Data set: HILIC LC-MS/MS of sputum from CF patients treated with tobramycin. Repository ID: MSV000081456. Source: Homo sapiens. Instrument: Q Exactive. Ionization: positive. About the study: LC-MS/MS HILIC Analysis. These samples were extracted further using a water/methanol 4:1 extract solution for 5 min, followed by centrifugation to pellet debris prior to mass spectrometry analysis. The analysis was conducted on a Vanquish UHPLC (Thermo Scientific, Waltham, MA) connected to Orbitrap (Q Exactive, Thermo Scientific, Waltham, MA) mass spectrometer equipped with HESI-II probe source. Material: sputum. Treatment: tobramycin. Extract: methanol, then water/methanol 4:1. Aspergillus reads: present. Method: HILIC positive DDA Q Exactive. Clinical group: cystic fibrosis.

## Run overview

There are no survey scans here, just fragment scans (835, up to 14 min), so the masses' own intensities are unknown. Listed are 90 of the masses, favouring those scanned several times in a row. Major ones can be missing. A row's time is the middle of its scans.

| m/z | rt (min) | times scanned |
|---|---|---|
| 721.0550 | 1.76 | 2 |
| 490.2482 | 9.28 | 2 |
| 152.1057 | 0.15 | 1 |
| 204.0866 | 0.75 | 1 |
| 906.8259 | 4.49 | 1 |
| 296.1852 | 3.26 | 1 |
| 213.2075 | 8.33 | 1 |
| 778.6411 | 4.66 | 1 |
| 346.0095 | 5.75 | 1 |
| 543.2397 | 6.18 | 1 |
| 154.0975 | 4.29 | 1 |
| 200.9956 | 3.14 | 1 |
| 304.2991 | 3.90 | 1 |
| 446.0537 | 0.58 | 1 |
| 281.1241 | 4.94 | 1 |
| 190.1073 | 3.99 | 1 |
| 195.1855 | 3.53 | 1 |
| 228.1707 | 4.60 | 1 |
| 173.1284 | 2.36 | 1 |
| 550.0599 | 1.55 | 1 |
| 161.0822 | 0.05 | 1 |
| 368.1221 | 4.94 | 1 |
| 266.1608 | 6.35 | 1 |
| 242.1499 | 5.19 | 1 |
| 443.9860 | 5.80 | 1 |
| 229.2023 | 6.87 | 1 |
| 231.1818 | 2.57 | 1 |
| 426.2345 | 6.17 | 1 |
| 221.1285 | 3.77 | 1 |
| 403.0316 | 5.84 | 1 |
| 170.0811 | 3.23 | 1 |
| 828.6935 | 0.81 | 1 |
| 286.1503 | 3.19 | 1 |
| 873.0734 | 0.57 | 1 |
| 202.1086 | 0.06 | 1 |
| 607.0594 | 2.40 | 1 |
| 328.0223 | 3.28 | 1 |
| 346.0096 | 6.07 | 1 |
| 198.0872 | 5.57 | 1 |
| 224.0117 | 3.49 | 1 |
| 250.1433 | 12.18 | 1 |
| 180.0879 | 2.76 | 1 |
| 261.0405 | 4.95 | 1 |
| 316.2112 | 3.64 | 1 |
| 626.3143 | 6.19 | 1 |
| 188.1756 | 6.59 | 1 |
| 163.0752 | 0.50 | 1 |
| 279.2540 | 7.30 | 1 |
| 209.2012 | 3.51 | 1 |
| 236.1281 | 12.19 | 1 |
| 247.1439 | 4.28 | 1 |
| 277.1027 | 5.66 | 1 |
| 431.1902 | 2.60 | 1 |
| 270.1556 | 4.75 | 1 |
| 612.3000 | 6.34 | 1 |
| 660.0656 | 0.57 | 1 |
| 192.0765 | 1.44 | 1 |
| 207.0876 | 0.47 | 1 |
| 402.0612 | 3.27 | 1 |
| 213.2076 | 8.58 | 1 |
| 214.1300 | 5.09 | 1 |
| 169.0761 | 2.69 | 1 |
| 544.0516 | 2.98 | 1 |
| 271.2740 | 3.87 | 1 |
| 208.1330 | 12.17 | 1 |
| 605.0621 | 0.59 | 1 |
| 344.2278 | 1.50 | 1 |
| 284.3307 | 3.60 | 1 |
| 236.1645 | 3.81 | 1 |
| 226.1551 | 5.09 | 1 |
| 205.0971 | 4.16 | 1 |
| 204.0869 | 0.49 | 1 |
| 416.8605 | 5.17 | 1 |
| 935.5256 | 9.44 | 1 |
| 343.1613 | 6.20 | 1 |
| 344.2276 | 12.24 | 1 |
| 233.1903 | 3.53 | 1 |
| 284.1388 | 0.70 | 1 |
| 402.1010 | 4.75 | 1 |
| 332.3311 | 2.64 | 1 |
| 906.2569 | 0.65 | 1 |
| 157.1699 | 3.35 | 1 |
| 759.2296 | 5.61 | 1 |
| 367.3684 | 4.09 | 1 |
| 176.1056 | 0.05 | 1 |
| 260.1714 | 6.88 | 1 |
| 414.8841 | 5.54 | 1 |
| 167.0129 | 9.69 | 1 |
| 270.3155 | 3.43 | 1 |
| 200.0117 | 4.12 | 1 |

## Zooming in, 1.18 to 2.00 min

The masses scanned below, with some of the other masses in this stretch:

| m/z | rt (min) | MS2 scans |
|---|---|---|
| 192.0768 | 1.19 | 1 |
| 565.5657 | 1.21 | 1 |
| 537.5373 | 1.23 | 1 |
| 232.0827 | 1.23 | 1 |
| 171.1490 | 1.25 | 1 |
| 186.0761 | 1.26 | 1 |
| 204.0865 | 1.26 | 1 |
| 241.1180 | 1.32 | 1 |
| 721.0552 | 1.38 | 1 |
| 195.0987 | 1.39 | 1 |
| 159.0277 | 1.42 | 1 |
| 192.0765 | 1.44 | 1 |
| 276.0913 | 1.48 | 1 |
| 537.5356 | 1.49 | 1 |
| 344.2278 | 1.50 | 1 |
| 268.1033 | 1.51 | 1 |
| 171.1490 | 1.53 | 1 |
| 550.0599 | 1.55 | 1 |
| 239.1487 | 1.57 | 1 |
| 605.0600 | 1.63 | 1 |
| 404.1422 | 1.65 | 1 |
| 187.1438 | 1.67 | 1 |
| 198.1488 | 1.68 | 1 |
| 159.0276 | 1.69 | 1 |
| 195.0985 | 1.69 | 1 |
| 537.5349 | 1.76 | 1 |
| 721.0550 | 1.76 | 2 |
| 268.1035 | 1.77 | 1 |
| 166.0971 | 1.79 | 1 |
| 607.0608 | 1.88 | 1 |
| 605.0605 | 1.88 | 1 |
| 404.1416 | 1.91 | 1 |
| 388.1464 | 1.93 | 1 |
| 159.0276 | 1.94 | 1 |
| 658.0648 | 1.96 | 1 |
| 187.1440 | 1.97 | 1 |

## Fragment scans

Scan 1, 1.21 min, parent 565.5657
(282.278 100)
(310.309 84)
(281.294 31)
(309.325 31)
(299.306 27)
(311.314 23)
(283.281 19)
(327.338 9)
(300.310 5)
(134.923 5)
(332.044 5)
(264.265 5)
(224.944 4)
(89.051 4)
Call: Ion C36H73N2O2+, likely [M+H]+ of C36H72N2O2; structure open. Confidence 0.99. Class: Fatty Acyls.
Ranked candidates for C36H72N2O2 [M+H]+:
  N-[2-(hexadecanoylamino)ethyl]octadecanamide, CCCCCCCCCCCCCCCCCC(=O)NCCNC(=O)CCCCCCCCCCCCCCC (0.56)
  something else (0.44)
Fragment ions:
  281.294 C18H37N2+
  282.278 C18H36NO+
  299.306 C18H39N2O+
  309.325 C20H41N2+
  327.338 C20H43N2O+

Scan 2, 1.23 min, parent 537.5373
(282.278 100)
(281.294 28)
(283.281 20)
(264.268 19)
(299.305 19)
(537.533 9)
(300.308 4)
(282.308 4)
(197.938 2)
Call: Ion C34H69N2O2+, likely [M+H]+ of C34H68N2O2; structure open. Confidence 0.99. Class: Fatty Acyls.
Ranked candidates for C34H68N2O2 [M+H]+:
  N-[2-(hexadecanoylamino)ethyl]hexadecanamide, CCCCCCCCCCCCCCCC(=O)NCCNC(=O)CCCCCCCCCCCCCCC (0.60)
  something else (0.40)
Fragment ions:
  264.268 C18H34N+
  281.294 C18H37N2+
  282.278 C18H36NO+
  299.305 C18H39N2O+
  537.533 C34H69N2O2+ precursor

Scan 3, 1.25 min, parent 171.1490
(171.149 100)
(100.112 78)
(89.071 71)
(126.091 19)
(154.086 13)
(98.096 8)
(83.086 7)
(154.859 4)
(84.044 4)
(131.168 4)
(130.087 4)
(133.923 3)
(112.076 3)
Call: Ion C9H19N2O+, likely [M+H]+ of C9H18N2O; structure open. Confidence 0.94.
Ranked candidates for C9H18N2O [M+H]+:
  1-Cyclohexyl-3-ethylurea, CCNC(=O)NC1CCCCC1 (0.16)
  2-amino-N-cyclohexylpropanamide, CC(N)C(=O)NC1CCCCC1 (0.07)
  something else (0.77)
Fragment ions:
  83.086 C6H11+ (C3H8N2O lost)
  84.044 C4H6NO+ (C5H13N lost)
  89.071 C3H9N2O+ (C6H10 lost)
  98.096 C6H12N+ (C3H7NO lost)
  100.112 C6H14N+ (C3H5NO lost)
  112.076 C6H10NO+ (C3H9N lost)
  126.091 C7H12NO+ (C2H7N lost)
  171.149 C9H19N2O+ precursor

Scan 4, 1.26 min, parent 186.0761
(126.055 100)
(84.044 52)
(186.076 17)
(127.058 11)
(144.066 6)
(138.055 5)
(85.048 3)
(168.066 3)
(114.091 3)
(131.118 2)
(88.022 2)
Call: Composition C8H12NO4+; not identified further. Confidence 1.00.
Fragment ions:
  84.044 C4H6NO+ (C4H6O3 lost)
  126.055 C6H8NO2+ (C2H4O2 lost)
  138.055 C7H8NO2+ (CH4O2 lost)
  144.066 C6H10NO3+ (C2H2O lost)
  186.076 C8H12NO4+ precursor

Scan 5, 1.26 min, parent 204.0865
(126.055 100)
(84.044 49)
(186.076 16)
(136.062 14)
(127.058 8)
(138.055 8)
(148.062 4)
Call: Composition C8H14NO5+; not identified further. Confidence 1.00. Class: Organooxygen compounds.
Fragment ions:
  84.044 C4H6NO+ (C4H8O4 lost)
  126.055 C6H8NO2+ (C2H6O3 lost)
  138.055 C7H8NO2+
  186.076 C8H12NO4+ (H2O lost)

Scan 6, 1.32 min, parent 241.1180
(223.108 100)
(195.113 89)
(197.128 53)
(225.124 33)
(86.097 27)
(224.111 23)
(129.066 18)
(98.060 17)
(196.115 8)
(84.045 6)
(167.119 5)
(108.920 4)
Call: Ion C11H17N2O4+, likely [M+H]+ of C11H16N2O4; structure open. Confidence 0.94.
Fragment ions:
  84.045 C4H6NO+ (C7H11NO3 lost)
  86.097 C5H12N+ (C6H5NO4 lost)
  98.060 C5H8NO+ (C6H9NO3 lost)
  129.066 C5H9N2O2+ (C6H8O2 lost)
  167.119 C9H15N2O+ (C2H2O3 lost)
  195.113 C10H15N2O2+ (CH2O2 lost)
  197.128 C10H17N2O2+ (CO2 lost)
  223.108 C11H15N2O3+ (H2O lost)

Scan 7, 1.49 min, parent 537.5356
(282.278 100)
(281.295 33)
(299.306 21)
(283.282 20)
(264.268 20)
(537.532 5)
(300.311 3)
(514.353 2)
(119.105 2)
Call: Ion C34H69N2O2+, likely [M+H]+ of C34H68N2O2; structure open. Confidence 0.99.
Ranked candidates for C34H68N2O2 [M+H]+:
  N-[2-(hexadecanoylamino)ethyl]hexadecanamide, CCCCCCCCCCCCCCCC(=O)NCCNC(=O)CCCCCCCCCCCCCCC (0.60)
  something else (0.40)
Fragment ions:
  264.268 C18H34N+
  281.295 C18H37N2+
  282.278 C18H36NO+
  299.306 C18H39N2O+
  537.532 C34H69N2O2+ precursor

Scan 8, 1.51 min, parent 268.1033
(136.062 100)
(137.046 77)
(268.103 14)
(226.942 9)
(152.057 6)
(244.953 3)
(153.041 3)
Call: Adenosine, Nc1ncnc2c1ncn2C1OC(CO)C(O)C1O; C10H13N5O4, [M+H]+. No standard was run. Confidence 0.90. Class: Purine nucleosides.
Ranked candidates for C10H13N5O4 [M+H]+:
  Adenosine, Nc1ncnc2c1ncn2C1OC(CO)C(O)C1O (0.90)
  something else (0.10)
Fragment ions:
  136.062 C5H6N5+ protonated adenine
  137.046 C5H5N4O+ (C5H9NO3 lost)
  152.057 C5H6N5O+ (C5H8O3 lost)
  268.103 C10H14N5O4+ precursor

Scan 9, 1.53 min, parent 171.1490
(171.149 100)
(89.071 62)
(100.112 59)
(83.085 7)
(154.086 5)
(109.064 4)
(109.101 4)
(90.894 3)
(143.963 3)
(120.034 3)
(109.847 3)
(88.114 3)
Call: Ion C9H19N2O+, likely [M+H]+ of C9H18N2O; structure open. Confidence 0.96.
Ranked candidates for C9H18N2O [M+H]+:
  1-Cyclohexyl-3-ethylurea, CCNC(=O)NC1CCCCC1 (0.16)
  2-amino-N-cyclohexylpropanamide, CC(N)C(=O)NC1CCCCC1 (0.07)
  something else (0.77)
Fragment ions:
  83.085 C6H11+ (C3H8N2O lost)
  89.071 C3H9N2O+ (C6H10 lost)
  100.112 C6H14N+ (C3H5NO lost)
  109.101 C8H13+ (CH6N2O lost)
  171.149 C9H19N2O+ precursor

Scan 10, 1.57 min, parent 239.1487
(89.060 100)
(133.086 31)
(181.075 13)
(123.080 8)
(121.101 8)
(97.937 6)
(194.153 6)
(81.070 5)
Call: Likely pentaethylene glycol, OCCOCCOCCOCCOCCO or a close isomer (C10H22O6, [M+H]+). Confidence 0.81.
Ranked candidates for C10H22O6 [M+H]+:
  pentaethylene glycol, OCCOCCOCCOCCOCCO (0.43)
  something else (0.57)
Fragment ions:
  81.070 C6H9+
  89.060 C4H9O2+ (C6H14O4 lost)
  121.101 C9H13+
  123.080 C8H11O+
  133.086 C6H13O3+ (C4H10O3 lost)

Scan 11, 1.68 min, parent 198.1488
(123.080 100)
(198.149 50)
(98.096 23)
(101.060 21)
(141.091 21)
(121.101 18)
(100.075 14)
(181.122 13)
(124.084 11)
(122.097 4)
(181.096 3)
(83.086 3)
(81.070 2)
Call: Composition C11H20NO2+; not identified further. Confidence 1.00.
Fragment ions:
  98.096 C6H12N+ (C5H8O2 lost)
  100.075 C5H10NO+ (C6H10O lost)
  101.060 C5H9O2+ (C6H11N lost)
  121.101 C9H13+ (C2H7NO2 lost)
  122.097 C8H12N+ (C3H8O2 lost)
  123.080 C8H11O+ (C3H9NO lost)
  141.091 C8H13O2+ (C3H7N lost)
  181.122 C11H17O2+ (NH3 lost)
  198.149 C11H20NO2+ precursor

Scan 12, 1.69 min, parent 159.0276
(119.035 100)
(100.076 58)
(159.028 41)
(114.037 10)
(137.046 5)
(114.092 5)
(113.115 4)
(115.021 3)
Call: Ion formula probably C5H4N4NaO+. This ion alone may not settle the call. Confidence 0.74.
Fragment ions:
  119.035 C5H3N4+ (HNaO lost)
  159.028 C5H4N4NaO+ precursor

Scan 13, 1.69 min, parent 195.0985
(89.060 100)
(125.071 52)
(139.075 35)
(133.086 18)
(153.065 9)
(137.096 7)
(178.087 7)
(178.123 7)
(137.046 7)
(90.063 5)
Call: Small ions: 137.046 C5H5N4O+, 133.086 C6H13O3+, 125.071 C6H9N2O+, 89.060 C4H9O2+. Often a marker: 133.086 (polyethylene glycol unit), 89.060 (polyethylene glycol unit); isomers are possible. Formula: undetermined. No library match.

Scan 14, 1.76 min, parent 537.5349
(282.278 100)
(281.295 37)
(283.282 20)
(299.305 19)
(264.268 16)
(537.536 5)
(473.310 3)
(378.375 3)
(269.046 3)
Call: Ion formula probably C34H69N2O2+. This spectrum alone may not be enough to confirm it.

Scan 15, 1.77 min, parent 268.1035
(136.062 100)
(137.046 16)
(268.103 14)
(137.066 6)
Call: Adenosine, Nc1ncnc2c1ncn2C1OC(CO)C(O)C1O; C10H13N5O4, [M+H]+. No standard was run. Confidence 0.92.
Ranked candidates for C10H13N5O4 [M+H]+:
  Adenosine, Nc1ncnc2c1ncn2C1OC(CO)C(O)C1O (0.92)
  something else (0.08)
Fragment ions:
  136.062 C5H6N5+ protonated adenine
  137.046 C5H5N4O+ (C5H9NO3 lost)
  268.103 C10H14N5O4+ precursor

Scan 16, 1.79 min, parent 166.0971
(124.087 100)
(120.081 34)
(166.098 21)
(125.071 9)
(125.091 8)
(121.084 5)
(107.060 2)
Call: Ion C8H12N3O+, likely [M+H]+ of C8H11N3O; structure open. Confidence 0.85.
Fragment ions:
  124.087 C6H10N3+ (C2H2O lost)
  125.071 C6H9N2O+ (C2H3N lost)
  166.098 C8H12N3O+ precursor

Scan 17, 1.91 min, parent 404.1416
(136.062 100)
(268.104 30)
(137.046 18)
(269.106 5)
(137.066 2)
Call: Small ions: 137.046 C5H5N4O+, 136.062 C5H6N5+. Often a marker: 136.062 (protonated adenine); isomers are possible. Formula candidates: C14H22N5O9+ 0.28. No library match.

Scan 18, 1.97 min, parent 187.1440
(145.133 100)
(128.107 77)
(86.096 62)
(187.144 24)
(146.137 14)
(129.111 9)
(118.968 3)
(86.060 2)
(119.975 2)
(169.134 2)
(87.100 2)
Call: Neutral formula C9H18N2O2 ([M+H]+); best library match N-(5-acetamidopentyl)acetamide, SMILES CC(=O)NCCCCCNC(C)=O. Class: Carboxylic acids and derivatives.
Fragment ions:
  86.096 C5H12N+ (C4H7NO2 lost)
  128.107 C7H14NO+ (piece *CCCCCNC(C)=O)
  145.133 C7H17N2O+ (C2H2O lost)
  187.144 C9H19N2O2+ precursor

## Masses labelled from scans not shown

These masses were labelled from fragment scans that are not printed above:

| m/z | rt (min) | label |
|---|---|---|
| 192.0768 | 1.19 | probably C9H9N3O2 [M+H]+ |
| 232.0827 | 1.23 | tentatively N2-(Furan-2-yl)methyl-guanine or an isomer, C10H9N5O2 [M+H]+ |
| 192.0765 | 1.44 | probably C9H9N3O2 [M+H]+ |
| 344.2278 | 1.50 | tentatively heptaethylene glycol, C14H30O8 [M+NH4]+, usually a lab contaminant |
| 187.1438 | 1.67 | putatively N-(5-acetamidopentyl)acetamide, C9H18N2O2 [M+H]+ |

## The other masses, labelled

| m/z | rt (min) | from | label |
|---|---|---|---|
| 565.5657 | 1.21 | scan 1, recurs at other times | probably C36H72N2O2 [M+H]+ (perhaps background, or a peak's tail) |
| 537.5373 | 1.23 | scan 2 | probably C34H68N2O2 [M+H]+ |
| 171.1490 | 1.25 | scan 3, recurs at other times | probably C9H18N2O [M+H]+ (perhaps background, or a peak's tail) |
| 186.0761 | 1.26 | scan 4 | C8H12NO4+ |
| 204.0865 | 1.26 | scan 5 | C8H14NO5+ |
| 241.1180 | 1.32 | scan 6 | probably C11H16N2O4 [M+H]+ |
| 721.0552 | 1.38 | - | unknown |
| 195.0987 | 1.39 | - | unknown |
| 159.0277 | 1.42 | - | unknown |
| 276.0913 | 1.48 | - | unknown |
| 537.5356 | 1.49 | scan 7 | probably C34H68N2O2 [M+H]+ |
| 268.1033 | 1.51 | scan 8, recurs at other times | Adenosine, C10H13N5O4 [M+H]+ (perhaps background, or a peak's tail) |
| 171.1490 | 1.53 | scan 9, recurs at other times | probably C9H18N2O [M+H]+ (perhaps background, or a peak's tail) |
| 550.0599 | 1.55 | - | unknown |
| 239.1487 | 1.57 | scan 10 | likely pentaethylene glycol or an isomer, C10H22O6 [M+H]+, usually a lab contaminant |
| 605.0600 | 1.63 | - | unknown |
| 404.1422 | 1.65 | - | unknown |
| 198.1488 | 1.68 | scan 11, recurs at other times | C11H20NO2+ (perhaps background, or a peak's tail) |
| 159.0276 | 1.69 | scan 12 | tentatively C5H4N4NaO+ |
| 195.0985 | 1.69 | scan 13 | unknown |
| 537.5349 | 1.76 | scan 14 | tentatively C34H69N2O2+ |
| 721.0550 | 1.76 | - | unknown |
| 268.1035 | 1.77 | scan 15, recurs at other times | Adenosine, C10H13N5O4 [M+H]+ (perhaps background, or a peak's tail) |
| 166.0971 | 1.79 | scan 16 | probably C8H11N3O [M+H]+ |
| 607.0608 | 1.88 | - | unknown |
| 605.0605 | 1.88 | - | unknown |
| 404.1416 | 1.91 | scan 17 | unknown |
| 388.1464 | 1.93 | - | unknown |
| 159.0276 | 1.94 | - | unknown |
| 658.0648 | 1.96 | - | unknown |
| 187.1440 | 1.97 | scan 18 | putatively N-(5-acetamidopentyl)acetamide, C9H18N2O2 [M+H]+ |